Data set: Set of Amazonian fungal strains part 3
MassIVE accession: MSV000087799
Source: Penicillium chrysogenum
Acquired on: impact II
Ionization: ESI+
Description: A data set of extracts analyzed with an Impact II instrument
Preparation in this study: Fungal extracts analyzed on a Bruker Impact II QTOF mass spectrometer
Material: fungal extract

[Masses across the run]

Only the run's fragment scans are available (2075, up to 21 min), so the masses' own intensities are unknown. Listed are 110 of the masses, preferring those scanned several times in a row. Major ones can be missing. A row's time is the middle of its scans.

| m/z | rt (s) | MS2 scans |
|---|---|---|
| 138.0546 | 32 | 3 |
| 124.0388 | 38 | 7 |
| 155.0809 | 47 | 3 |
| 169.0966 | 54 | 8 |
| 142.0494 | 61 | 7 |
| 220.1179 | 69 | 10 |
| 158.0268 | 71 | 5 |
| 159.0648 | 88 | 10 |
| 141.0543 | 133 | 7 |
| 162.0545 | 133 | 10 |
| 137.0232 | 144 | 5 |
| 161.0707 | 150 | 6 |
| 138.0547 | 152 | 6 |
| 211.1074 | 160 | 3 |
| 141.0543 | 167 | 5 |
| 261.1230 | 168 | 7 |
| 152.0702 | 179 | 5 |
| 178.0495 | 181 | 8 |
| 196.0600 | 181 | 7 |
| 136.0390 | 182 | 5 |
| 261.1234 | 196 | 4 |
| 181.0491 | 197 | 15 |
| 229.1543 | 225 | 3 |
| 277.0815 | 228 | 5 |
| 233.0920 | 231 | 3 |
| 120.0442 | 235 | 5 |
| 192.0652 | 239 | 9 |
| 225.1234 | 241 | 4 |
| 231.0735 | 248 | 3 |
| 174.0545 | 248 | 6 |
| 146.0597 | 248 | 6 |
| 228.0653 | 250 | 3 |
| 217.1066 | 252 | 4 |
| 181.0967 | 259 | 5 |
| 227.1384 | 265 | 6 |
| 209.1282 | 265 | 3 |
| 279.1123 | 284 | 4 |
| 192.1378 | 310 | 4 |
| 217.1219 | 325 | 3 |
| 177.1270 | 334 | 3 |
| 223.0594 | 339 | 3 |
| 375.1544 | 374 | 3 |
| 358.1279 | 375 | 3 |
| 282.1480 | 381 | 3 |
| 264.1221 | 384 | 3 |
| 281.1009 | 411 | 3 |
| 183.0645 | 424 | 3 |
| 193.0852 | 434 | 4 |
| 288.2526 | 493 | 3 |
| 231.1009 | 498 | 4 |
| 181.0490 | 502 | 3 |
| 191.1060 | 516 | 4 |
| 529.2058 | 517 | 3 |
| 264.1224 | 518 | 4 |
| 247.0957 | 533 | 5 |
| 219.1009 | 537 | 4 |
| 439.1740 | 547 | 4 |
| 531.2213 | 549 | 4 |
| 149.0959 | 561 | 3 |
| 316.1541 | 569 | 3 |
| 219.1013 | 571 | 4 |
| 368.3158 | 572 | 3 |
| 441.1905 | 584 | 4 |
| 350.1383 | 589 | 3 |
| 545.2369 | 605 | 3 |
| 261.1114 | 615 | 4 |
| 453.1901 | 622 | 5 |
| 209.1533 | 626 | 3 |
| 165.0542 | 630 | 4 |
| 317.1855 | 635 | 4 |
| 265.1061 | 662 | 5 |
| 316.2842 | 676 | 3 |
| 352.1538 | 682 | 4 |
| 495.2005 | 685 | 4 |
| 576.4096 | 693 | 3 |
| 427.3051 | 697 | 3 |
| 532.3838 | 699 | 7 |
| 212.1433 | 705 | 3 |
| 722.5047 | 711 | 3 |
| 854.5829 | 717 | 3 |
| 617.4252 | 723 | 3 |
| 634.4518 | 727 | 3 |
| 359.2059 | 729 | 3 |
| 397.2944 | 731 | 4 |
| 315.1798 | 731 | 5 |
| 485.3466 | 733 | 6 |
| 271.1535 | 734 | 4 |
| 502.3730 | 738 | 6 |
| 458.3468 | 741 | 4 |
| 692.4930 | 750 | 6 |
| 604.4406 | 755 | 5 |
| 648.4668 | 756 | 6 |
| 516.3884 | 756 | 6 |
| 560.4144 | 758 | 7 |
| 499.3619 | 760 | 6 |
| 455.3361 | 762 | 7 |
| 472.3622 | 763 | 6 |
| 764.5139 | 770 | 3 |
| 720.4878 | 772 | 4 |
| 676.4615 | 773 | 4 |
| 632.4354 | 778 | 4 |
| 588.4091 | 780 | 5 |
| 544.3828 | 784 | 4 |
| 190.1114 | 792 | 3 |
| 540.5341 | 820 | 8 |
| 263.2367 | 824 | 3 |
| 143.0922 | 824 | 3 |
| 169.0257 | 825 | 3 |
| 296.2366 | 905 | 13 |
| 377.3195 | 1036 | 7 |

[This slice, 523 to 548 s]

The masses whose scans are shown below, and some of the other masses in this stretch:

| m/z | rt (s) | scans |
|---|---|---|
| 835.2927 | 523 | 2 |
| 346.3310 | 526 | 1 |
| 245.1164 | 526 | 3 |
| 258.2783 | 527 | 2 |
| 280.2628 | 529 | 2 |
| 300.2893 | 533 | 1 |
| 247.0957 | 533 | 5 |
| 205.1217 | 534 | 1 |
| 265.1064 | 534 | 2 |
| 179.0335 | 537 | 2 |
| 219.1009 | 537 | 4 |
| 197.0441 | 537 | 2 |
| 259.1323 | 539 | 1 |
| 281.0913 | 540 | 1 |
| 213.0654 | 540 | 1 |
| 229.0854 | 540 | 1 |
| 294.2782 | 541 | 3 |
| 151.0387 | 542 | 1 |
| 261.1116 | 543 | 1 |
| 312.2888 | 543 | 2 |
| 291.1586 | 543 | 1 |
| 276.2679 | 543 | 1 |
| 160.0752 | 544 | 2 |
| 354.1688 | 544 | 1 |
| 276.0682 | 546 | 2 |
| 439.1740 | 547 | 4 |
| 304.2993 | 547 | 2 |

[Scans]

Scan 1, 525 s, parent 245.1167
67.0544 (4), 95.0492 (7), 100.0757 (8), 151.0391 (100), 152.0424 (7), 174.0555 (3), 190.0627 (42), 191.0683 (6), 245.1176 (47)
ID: C15H17O3+; most likely C15H16O3 as [M+H]+. No structure assigned. Likely class: Benzopyrans.
Fragment ions: 245.1176 C15H17O3+ precursor | 190.0627 C11H10O3+• | 151.0391 C8H7O3+ (C7H10 lost) | 95.0492 C6H7O+ (C9H10O2 lost)
Possible structures for C15H16O3 [M+H]+ (probability): CC=CCCc1cc(=O)c2c(C)cc(O)cc2o1 (in silico), p=9% | CC=CCCc1cc(=O)c2c(O)cc(C)cc2o1 (in silico), p=5% | not listed, p=86%

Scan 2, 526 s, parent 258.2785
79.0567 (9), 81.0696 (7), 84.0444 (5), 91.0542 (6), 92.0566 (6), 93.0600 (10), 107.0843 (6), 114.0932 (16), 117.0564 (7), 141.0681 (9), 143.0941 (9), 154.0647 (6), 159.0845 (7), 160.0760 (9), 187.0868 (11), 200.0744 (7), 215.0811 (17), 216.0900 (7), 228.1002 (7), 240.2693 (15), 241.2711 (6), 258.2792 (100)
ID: Best ion formula, uncertain: C16H36NO+.

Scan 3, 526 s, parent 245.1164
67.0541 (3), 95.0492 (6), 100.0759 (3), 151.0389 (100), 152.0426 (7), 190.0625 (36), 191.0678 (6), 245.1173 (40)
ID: Ion formula C15H17O3+; adduct and structure open. Likely class: Benzopyrans.
Fragment ions: 245.1173 C15H17O3+ precursor | 190.0625 C11H10O3+• | 151.0389 C8H7O3+ (C7H10 lost) | 95.0492 C6H7O+ (C9H10O2 lost)

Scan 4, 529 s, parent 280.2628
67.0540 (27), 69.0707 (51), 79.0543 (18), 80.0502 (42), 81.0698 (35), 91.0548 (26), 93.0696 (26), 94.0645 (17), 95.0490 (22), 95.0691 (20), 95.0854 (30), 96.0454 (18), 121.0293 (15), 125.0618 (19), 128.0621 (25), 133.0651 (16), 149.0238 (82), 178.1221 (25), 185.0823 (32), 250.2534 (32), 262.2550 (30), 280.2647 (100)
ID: Ion formula C18H34NO+; adduct and structure open.

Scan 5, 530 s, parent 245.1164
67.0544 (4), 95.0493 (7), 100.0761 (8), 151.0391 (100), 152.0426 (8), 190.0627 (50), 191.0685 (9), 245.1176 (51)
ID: C15H17O3+; most likely C15H16O3 as [M+H]+. No structure assigned. Likely class: Benzopyrans.
Fragment ions: 245.1176 C15H17O3+ precursor | 190.0627 C11H10O3+• | 151.0391 C8H7O3+ (C7H10 lost) | 95.0493 C6H7O+ (C9H10O2 lost)
Possible structures for C15H16O3 [M+H]+ (probability): CC=CCCc1cc(=O)c2c(C)cc(O)cc2o1 (in silico), p=9% | CC=CCCc1cc(=O)c2c(O)cc(C)cc2o1 (in silico), p=5% | not listed, p=86%

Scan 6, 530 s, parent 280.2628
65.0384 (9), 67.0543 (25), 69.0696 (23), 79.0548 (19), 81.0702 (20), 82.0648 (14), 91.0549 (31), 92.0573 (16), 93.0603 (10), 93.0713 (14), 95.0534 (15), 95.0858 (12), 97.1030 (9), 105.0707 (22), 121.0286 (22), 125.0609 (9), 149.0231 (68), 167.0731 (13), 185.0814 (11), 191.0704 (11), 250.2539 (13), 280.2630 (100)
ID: Ion formula C18H34NO+; adduct and structure open.

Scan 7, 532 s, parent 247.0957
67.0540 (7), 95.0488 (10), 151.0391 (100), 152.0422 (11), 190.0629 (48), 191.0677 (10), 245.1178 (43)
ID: C14H15O4+; most likely C14H14O4 as [M+H]+. No structure assigned.
Fragment ions: 190.0629 C11H10O3+• | 151.0391 C8H7O3+ (C6H8O lost) | 95.0488 C6H7O+ (C8H8O3 lost) | 67.0540 C5H7+ (C9H8O4 lost)
Possible structures for C14H14O4 [M+H]+ (probability): 5-hydroxy-7-methyl-2-(3-oxobutyl)chromen-4-one, CC(=O)CCc1cc(=O)c2c(O)cc(C)cc2o1, p=11% | not listed, p=89%

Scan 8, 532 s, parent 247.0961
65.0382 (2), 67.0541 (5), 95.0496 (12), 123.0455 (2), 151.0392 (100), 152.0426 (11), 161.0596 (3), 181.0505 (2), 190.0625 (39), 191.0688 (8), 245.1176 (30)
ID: C14H15O4+; most likely C14H14O4 as [M+H]+. No structure assigned.
Fragment ions: 190.0625 C11H10O3+• | 151.0392 C8H7O3+ (C6H8O lost) | 95.0496 C6H7O+ (C8H8O3 lost) | 67.0541 C5H7+ (C9H8O4 lost)
Possible structures for C14H14O4 [M+H]+ (probability): 5-hydroxy-7-methyl-2-(3-oxobutyl)chromen-4-one, CC(=O)CCc1cc(=O)c2c(O)cc(C)cc2o1, p=11% | not listed, p=89%

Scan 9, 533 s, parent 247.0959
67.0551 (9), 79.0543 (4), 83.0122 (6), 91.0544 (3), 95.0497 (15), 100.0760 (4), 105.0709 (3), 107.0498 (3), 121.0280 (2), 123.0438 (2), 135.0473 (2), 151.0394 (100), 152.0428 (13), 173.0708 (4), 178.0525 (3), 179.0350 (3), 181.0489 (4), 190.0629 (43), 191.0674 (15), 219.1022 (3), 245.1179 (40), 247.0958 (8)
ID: C14H15O4+; most likely C14H14O4 as [M+H]+. No structure assigned.
Fragment ions: 247.0958 C14H15O4+ precursor | 190.0629 C11H10O3+• | 151.0394 C8H7O3+ (C6H8O lost) | 95.0497 C6H7O+ (C8H8O3 lost) | 83.0122 C4H3O2+ (C10H12O2 lost) | 67.0551 C5H7+ (C9H8O4 lost)
Possible structures for C14H14O4 [M+H]+ (probability): 5-hydroxy-7-methyl-2-(3-oxobutyl)chromen-4-one, CC(=O)CCc1cc(=O)c2c(O)cc(C)cc2o1, p=11% | not listed, p=89%

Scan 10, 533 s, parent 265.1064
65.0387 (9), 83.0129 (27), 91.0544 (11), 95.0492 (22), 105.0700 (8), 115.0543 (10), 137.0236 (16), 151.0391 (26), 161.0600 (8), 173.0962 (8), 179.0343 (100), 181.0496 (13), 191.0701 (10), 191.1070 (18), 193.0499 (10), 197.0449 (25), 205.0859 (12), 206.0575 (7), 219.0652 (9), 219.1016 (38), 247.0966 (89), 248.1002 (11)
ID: Ion formula C14H17O5+; adduct and structure open.
Fragment ions: 247.0966 C14H15O4+ (H2O lost) | 219.1016 C13H15O3+ (CH2O2 lost) | 219.0652 C12H11O4+ (C2H6O lost) | 205.0859 C12H13O3+ (C2H4O2 lost) | 197.0449 C9H9O5+ (C5H8 lost) | 193.0499 C10H9O4+ (C4H8O lost) | 191.1070 C12H15O2+ (C2H2O3 lost) | 191.0701 C11H11O3+ (C3H6O2 lost) | 181.0496 C9H9O4+ (C5H8O lost) | 179.0343 C9H7O4+ (C5H10O lost) | 173.0962 C12H13O+ (C2H4O4 lost) | 161.0600 C10H9O2+ (C4H8O3 lost) | 151.0391 C8H7O3+ (C6H10O2 lost) | 137.0236 C7H5O3+ (C7H12O2 lost) | 115.0543 C9H7+ (C5H10O5 lost) | 105.0700 C8H9+ (C6H8O5 lost) | 95.0492 C6H7O+ (C8H10O4 lost) | 91.0544 C7H7+ (C7H10O5 lost) | 83.0129 C4H3O2+ (C10H14O3 lost) | 65.0387 C5H5+

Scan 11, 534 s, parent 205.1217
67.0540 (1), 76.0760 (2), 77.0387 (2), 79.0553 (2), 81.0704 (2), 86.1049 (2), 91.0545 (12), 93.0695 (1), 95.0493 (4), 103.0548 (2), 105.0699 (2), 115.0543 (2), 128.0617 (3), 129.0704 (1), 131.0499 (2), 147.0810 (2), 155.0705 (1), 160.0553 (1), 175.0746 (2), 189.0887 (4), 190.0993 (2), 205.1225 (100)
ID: Ion formula C13H17O2+; adduct and structure open.
Fragment ions: 205.1225 C13H17O2+ precursor | 190.0993 C12H14O2+• | 175.0746 C11H11O2+ (C2H6 lost) | 147.0810 C10H11O+ (C3H6O lost) | 131.0499 C9H7O+ (C4H10O lost) | 129.0704 C10H9+ (C3H8O2 lost) | 128.0617 C10H8+• | 115.0543 C9H7+ (C4H10O2 lost) | 105.0699 C8H9+ (C5H8O2 lost) | 103.0548 C8H7+ (C5H10O2 lost) | 95.0493 C6H7O+ (C7H10O lost) | 93.0695 C7H9+ (C6H8O2 lost) | 91.0545 C7H7+ (C6H10O2 lost) | 81.0704 C6H9+ (C7H8O2 lost) | 79.0553 C6H7+ (C7H10O2 lost) | 77.0387 C6H5+ (C7H12O2 lost) | 67.0540 C5H7+ (C8H10O2 lost)

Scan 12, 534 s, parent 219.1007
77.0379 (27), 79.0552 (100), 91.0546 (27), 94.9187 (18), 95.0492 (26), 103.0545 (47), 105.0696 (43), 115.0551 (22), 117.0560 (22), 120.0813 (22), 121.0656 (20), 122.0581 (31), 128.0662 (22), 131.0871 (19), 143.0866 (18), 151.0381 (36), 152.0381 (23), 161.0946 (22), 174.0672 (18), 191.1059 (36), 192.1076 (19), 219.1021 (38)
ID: Formula only (level 4): ion C13H15O3+; adduct uncertain.
Fragment ions: 219.1021 C13H15O3+ precursor | 191.1059 C12H15O2+ (CO lost) | 174.0672 C11H10O2+• | 151.0381 C8H7O3+ (C5H8 lost) | 143.0866 C11H11+ (C2H4O3 lost) | 121.0656 C8H9O+ (C5H6O2 lost) | 115.0551 C9H7+ (C4H8O3 lost) | 105.0696 C8H9+ (C5H6O3 lost) | 103.0545 C8H7+ (C5H8O3 lost) | 95.0492 C6H7O+ (C7H8O2 lost) | 91.0546 C7H7+ (C6H8O3 lost) | 79.0552 C6H7+ (C7H8O3 lost) | 77.0379 C6H5+ (C7H10O3 lost)

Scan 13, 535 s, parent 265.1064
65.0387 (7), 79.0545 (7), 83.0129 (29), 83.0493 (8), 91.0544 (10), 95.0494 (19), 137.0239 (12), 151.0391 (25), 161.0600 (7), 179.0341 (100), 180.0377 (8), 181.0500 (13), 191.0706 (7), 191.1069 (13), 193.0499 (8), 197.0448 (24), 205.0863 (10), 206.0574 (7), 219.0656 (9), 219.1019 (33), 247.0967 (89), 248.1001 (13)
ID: Ion formula C14H17O5+; adduct and structure open.
Fragment ions: 247.0967 C14H15O4+ (H2O lost) | 219.1019 C13H15O3+ (CH2O2 lost) | 219.0656 C12H11O4+ (C2H6O lost) | 205.0863 C12H13O3+ (C2H4O2 lost) | 197.0448 C9H9O5+ (C5H8 lost) | 193.0499 C10H9O4+ (C4H8O lost) | 191.1069 C12H15O2+ (C2H2O3 lost) | 191.0706 C11H11O3+ (C3H6O2 lost) | 181.0500 C9H9O4+ (C5H8O lost) | 179.0341 C9H7O4+ (C5H10O lost) | 161.0600 C10H9O2+ (C4H8O3 lost) | 151.0391 C8H7O3+ (C6H10O2 lost) | 137.0239 C7H5O3+ (C7H12O2 lost) | 95.0494 C6H7O+ (C8H10O4 lost) | 91.0544 C7H7+ (C7H10O5 lost) | 83.0493 C5H7O+ (C9H10O4 lost) | 83.0129 C4H3O2+ (C10H14O3 lost) | 79.0545 C6H7+ (C8H10O5 lost) | 65.0387 C5H5+

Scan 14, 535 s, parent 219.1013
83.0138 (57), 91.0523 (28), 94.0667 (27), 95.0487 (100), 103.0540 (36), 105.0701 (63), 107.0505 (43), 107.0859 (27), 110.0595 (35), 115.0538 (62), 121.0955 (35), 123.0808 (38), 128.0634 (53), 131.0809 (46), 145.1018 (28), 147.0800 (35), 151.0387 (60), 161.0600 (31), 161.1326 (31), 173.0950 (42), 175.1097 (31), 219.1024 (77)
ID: Neutral losses: C5H8 to 151.0387, C2H2O3 to 145.1018. Low-mass fragments fit 145.1018 C11H13+, 123.0808 C8H11O+, 115.0538 C9H7+, 107.0859 C8H11+, 105.0701 C8H9+, 103.0540 C8H7+, 83.0138 C4H3O2+.

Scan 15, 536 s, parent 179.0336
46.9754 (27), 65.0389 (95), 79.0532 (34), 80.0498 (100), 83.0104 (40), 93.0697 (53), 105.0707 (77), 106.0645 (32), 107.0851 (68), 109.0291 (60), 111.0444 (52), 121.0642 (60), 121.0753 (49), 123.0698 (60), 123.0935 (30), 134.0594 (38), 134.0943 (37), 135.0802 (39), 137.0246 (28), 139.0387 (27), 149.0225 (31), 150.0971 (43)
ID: Best ion formula, uncertain: C9H7O4+. Some main peaks are unassigned, so the spectrum may be mixed.

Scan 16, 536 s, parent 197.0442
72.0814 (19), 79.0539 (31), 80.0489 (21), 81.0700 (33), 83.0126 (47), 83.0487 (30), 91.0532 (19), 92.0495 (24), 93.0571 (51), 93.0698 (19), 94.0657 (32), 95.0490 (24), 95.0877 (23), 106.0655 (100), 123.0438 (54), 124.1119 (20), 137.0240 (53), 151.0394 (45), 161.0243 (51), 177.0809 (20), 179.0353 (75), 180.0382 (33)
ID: Neutral losses: H2O to 179.0353, 2 H2O to 161.0243, C2H4O2 to 137.0240, C2H2O3 to 123.0438. Low-mass fragments fit 93.0698 C7H9+, 92.0495 C6H6N+, 83.0126 C4H3O2+, 79.0539 C6H7+.

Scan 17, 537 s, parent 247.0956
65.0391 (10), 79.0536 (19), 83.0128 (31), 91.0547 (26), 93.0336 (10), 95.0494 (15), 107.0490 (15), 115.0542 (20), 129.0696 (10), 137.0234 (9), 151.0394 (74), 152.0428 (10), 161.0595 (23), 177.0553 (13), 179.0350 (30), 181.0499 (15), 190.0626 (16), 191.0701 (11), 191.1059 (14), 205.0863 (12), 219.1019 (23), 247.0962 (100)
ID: Best ion formula, uncertain: C14H15O4+.
Fragment ions: 247.0962 C14H15O4+ precursor | 219.1019 C13H15O3+ (CO lost) | 205.0863 C12H13O3+ (C2H2O lost) | 191.1059 C12H15O2+ (C2O2 lost) | 191.0701 C11H11O3+ (C3H4O lost) | 190.0626 C11H10O3+• | 181.0499 C9H9O4+ (C5H6 lost) | 179.0350 C9H7O4+ (C5H8 lost) | 177.0553 C10H9O3+ (C4H6O lost) | 161.0595 C10H9O2+ (C4H6O2 lost) | 151.0394 C8H7O3+ (C6H8O lost) | 137.0234 C7H5O3+ (C7H10O lost) | 129.0696 C10H9+ (C4H6O4 lost) | 115.0542 C9H7+ (C5H8O4 lost) | 107.0490 C7H7O+ (C7H8O3 lost) | 95.0494 C6H7O+ (C8H8O3 lost) | 93.0336 C6H5O+ (C8H10O3 lost) | 91.0547 C7H7+ (C7H8O4 lost) | 83.0128 C4H3O2+ (C10H12O2 lost) | 79.0536 C6H7+ (C8H8O4 lost) | 65.0391 C5H5+ (C9H10O4 lost)

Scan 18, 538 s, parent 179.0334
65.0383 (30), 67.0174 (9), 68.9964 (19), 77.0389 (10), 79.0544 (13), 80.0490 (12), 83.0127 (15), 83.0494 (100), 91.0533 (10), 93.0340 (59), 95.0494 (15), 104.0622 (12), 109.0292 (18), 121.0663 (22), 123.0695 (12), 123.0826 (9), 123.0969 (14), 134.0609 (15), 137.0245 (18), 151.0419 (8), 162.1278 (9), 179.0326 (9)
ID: Ion formula C9H7O4+; adduct and structure open.

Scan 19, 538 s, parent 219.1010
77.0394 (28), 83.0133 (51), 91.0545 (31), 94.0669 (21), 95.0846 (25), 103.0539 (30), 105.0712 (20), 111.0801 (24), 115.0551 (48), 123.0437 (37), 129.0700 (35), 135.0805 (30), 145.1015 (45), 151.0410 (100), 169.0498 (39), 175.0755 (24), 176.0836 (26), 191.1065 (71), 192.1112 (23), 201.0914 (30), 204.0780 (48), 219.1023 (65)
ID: C13H15O3+; most likely C13H14O3 as [M+H]+. No structure assigned.
Fragment ions: 219.1023 C13H15O3+ precursor | 204.0780 C12H12O3+• | 201.0914 C13H13O2+ (H2O lost) | 191.1065 C12H15O2+ (CO lost) | 176.0836 C11H12O2+• | 175.0755 C11H11O2+ (C2H4O lost) | 145.1015 C11H13+ (C2H2O3 lost) | 135.0805 C9H11O+ (C4H4O2 lost) | 129.0700 C10H9+ (C3H6O3 lost) | 123.0437 C7H7O2+ (C6H8O lost) | 115.0551 C9H7+ (C4H8O3 lost) | 111.0801 C7H11O+ (C6H4O2 lost) | 103.0539 C8H7+ (C5H8O3 lost) | 95.0846 C7H11+ (C6H4O3 lost) | 91.0545 C7H7+ (C6H8O3 lost) | 83.0133 C4H3O2+ (C9H12O lost) | 77.0394 C6H5+ (C7H10O3 lost)
Possible structures for C13H14O3 [M+H]+ (probability): CC=CC=CC=Cc1cc(O)c(C)c(=O)o1 (in silico), p=7% | 4-hydroxy-3,7,7-trimethylcyclohepta[b]pyran-2-one, Cc1c(O)c2c(oc1=O)C=CC(C)(C)C=C2, p=6% | not listed, p=87%

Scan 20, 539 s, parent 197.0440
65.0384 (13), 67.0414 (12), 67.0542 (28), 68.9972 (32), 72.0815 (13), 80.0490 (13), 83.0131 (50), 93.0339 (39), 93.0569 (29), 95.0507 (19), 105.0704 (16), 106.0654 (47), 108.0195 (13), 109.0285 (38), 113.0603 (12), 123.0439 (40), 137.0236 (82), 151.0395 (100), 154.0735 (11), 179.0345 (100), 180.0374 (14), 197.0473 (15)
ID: Ion formula C9H9O5+; adduct and structure open.
Fragment ions: 179.0345 C9H7O4+ (H2O lost) | 151.0395 C8H7O3+ (CH2O2 lost) | 137.0236 C7H5O3+ (C2H4O2 lost) | 123.0439 C7H7O2+ (C2H2O3 lost) | 113.0603 C6H9O2+ (C3O3 lost) | 109.0285 C6H5O2+ (C3H4O3 lost) | 93.0339 C6H5O+ (C3H4O4 lost) | 83.0131 C4H3O2+ (C5H6O3 lost) | 68.9972 C3HO2+ (C6H8O3 lost) | 67.0542 C5H7+ (C4H2O5 lost) | 65.0384 C5H5+ (C4H4O5 lost)

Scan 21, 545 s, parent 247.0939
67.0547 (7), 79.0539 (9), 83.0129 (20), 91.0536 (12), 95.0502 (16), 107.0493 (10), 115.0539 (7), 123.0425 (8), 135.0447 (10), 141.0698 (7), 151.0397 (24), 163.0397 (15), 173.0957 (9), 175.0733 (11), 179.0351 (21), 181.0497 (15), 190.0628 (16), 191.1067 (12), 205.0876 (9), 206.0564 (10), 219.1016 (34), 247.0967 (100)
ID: Best ion formula, uncertain: C14H15O4+.
Fragment ions: 247.0967 C14H15O4+ precursor | 219.1016 C13H15O3+ (CO lost) | 206.0564 C11H10O4+• | 191.1067 C12H15O2+ (C2O2 lost) | 190.0628 C11H10O3+• | 181.0497 C9H9O4+ (C5H6 lost) | 179.0351 C9H7O4+ (C5H8 lost) | 173.0957 C12H13O+ (C2H2O3 lost) | 163.0397 C9H7O3+ (C5H8O lost) | 151.0397 C8H7O3+ (C6H8O lost) | 141.0698 C11H9+ (C3H6O4 lost) | 135.0447 C8H7O2+ (C6H8O2 lost) | 115.0539 C9H7+ (C5H8O4 lost) | 107.0493 C7H7O+ (C7H8O3 lost) | 91.0536 C7H7+ (C7H8O4 lost) | 83.0129 C4H3O2+ (C10H12O2 lost) | 79.0539 C6H7+ (C8H8O4 lost) | 67.0547 C5H7+ (C9H8O4 lost)

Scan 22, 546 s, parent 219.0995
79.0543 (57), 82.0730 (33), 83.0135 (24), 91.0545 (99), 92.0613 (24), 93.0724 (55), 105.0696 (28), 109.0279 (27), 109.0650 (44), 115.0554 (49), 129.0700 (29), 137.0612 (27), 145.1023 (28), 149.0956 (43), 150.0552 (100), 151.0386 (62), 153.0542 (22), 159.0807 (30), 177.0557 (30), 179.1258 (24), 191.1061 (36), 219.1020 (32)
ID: C13H15O3+; most likely C13H14O3 as [M+H]+. No structure assigned. A better scan would help confirm this.
Fragment ions: 219.1020 C13H15O3+ precursor | 191.1061 C12H15O2+ (CO lost) | 177.0557 C10H9O3+ (C3H6 lost) | 159.0807 C11H11O+ (C2H4O2 lost) | 153.0542 C8H9O3+ (C5H6 lost) | 151.0386 C8H7O3+ (C5H8 lost) | 149.0956 C10H13O+ (C3H2O2 lost) | 129.0700 C10H9+ (C3H6O3 lost) | 109.0650 C7H9O+ (C6H6O2 lost) | 109.0279 C6H5O2+ (C7H10O lost) | 105.0696 C8H9+ (C5H6O3 lost) | 92.0613 C7H8+• | 91.0545 C7H7+ (C6H8O3 lost) | 83.0135 C4H3O2+ (C9H12O lost) | 79.0543 C6H7+ (C7H8O3 lost)
Possible structures for C13H14O3 [M+H]+ (probability): CC=CC=CC=Cc1cc(O)c(C)c(=O)o1 (in silico), p=5% | 4-hydroxy-3,7,7-trimethylcyclohepta[b]pyran-2-one, Cc1c(O)c2c(oc1=O)C=CC(C)(C)C=C2, p=5% | not listed, p=90%

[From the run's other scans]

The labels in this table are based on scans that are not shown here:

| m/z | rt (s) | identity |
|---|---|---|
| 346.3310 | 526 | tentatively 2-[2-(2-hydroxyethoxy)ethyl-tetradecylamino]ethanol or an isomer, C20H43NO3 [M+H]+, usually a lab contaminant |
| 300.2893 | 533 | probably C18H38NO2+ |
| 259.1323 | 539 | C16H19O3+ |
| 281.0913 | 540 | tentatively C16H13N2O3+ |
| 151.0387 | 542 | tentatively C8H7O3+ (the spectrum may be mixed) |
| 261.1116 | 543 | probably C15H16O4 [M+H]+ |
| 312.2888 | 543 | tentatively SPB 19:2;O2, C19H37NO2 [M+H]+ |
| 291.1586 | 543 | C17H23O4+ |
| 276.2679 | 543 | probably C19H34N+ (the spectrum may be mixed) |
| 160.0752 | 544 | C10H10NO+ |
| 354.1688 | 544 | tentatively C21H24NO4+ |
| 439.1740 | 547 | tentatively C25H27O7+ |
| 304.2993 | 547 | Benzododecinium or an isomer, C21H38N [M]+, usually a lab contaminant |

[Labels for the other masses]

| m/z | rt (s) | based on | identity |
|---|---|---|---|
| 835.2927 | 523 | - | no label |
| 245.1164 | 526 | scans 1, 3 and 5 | probably C15H16O3 [M+H]+ |
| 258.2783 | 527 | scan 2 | tentatively C16H36NO+ |
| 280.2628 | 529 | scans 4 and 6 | probably C18H34NO+ |
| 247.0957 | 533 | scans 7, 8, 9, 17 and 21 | probably C14H14O4 [M+H]+ |
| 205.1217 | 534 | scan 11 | C13H17O2+ |
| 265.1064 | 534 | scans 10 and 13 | C14H17O5+ |
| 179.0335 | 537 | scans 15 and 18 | tentatively C9H7O4+ (the spectrum may be mixed) |
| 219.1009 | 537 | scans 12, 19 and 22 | probably C13H14O3 [M+H]+ |
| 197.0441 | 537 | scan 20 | C9H9O5+ |
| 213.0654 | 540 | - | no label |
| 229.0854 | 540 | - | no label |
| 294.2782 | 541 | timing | probably [M+H-H2O]+ of the molecule that gives 312.2888 (tentatively SPB 19:2;O2) |
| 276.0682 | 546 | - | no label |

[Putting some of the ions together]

- At 543 s, 2 masses probably come from one molecule, tentatively SPB 19:2;O2 (C19H37NO2): 312.2888 [M+H]+ and 294.2782 [M+H-H2O]+.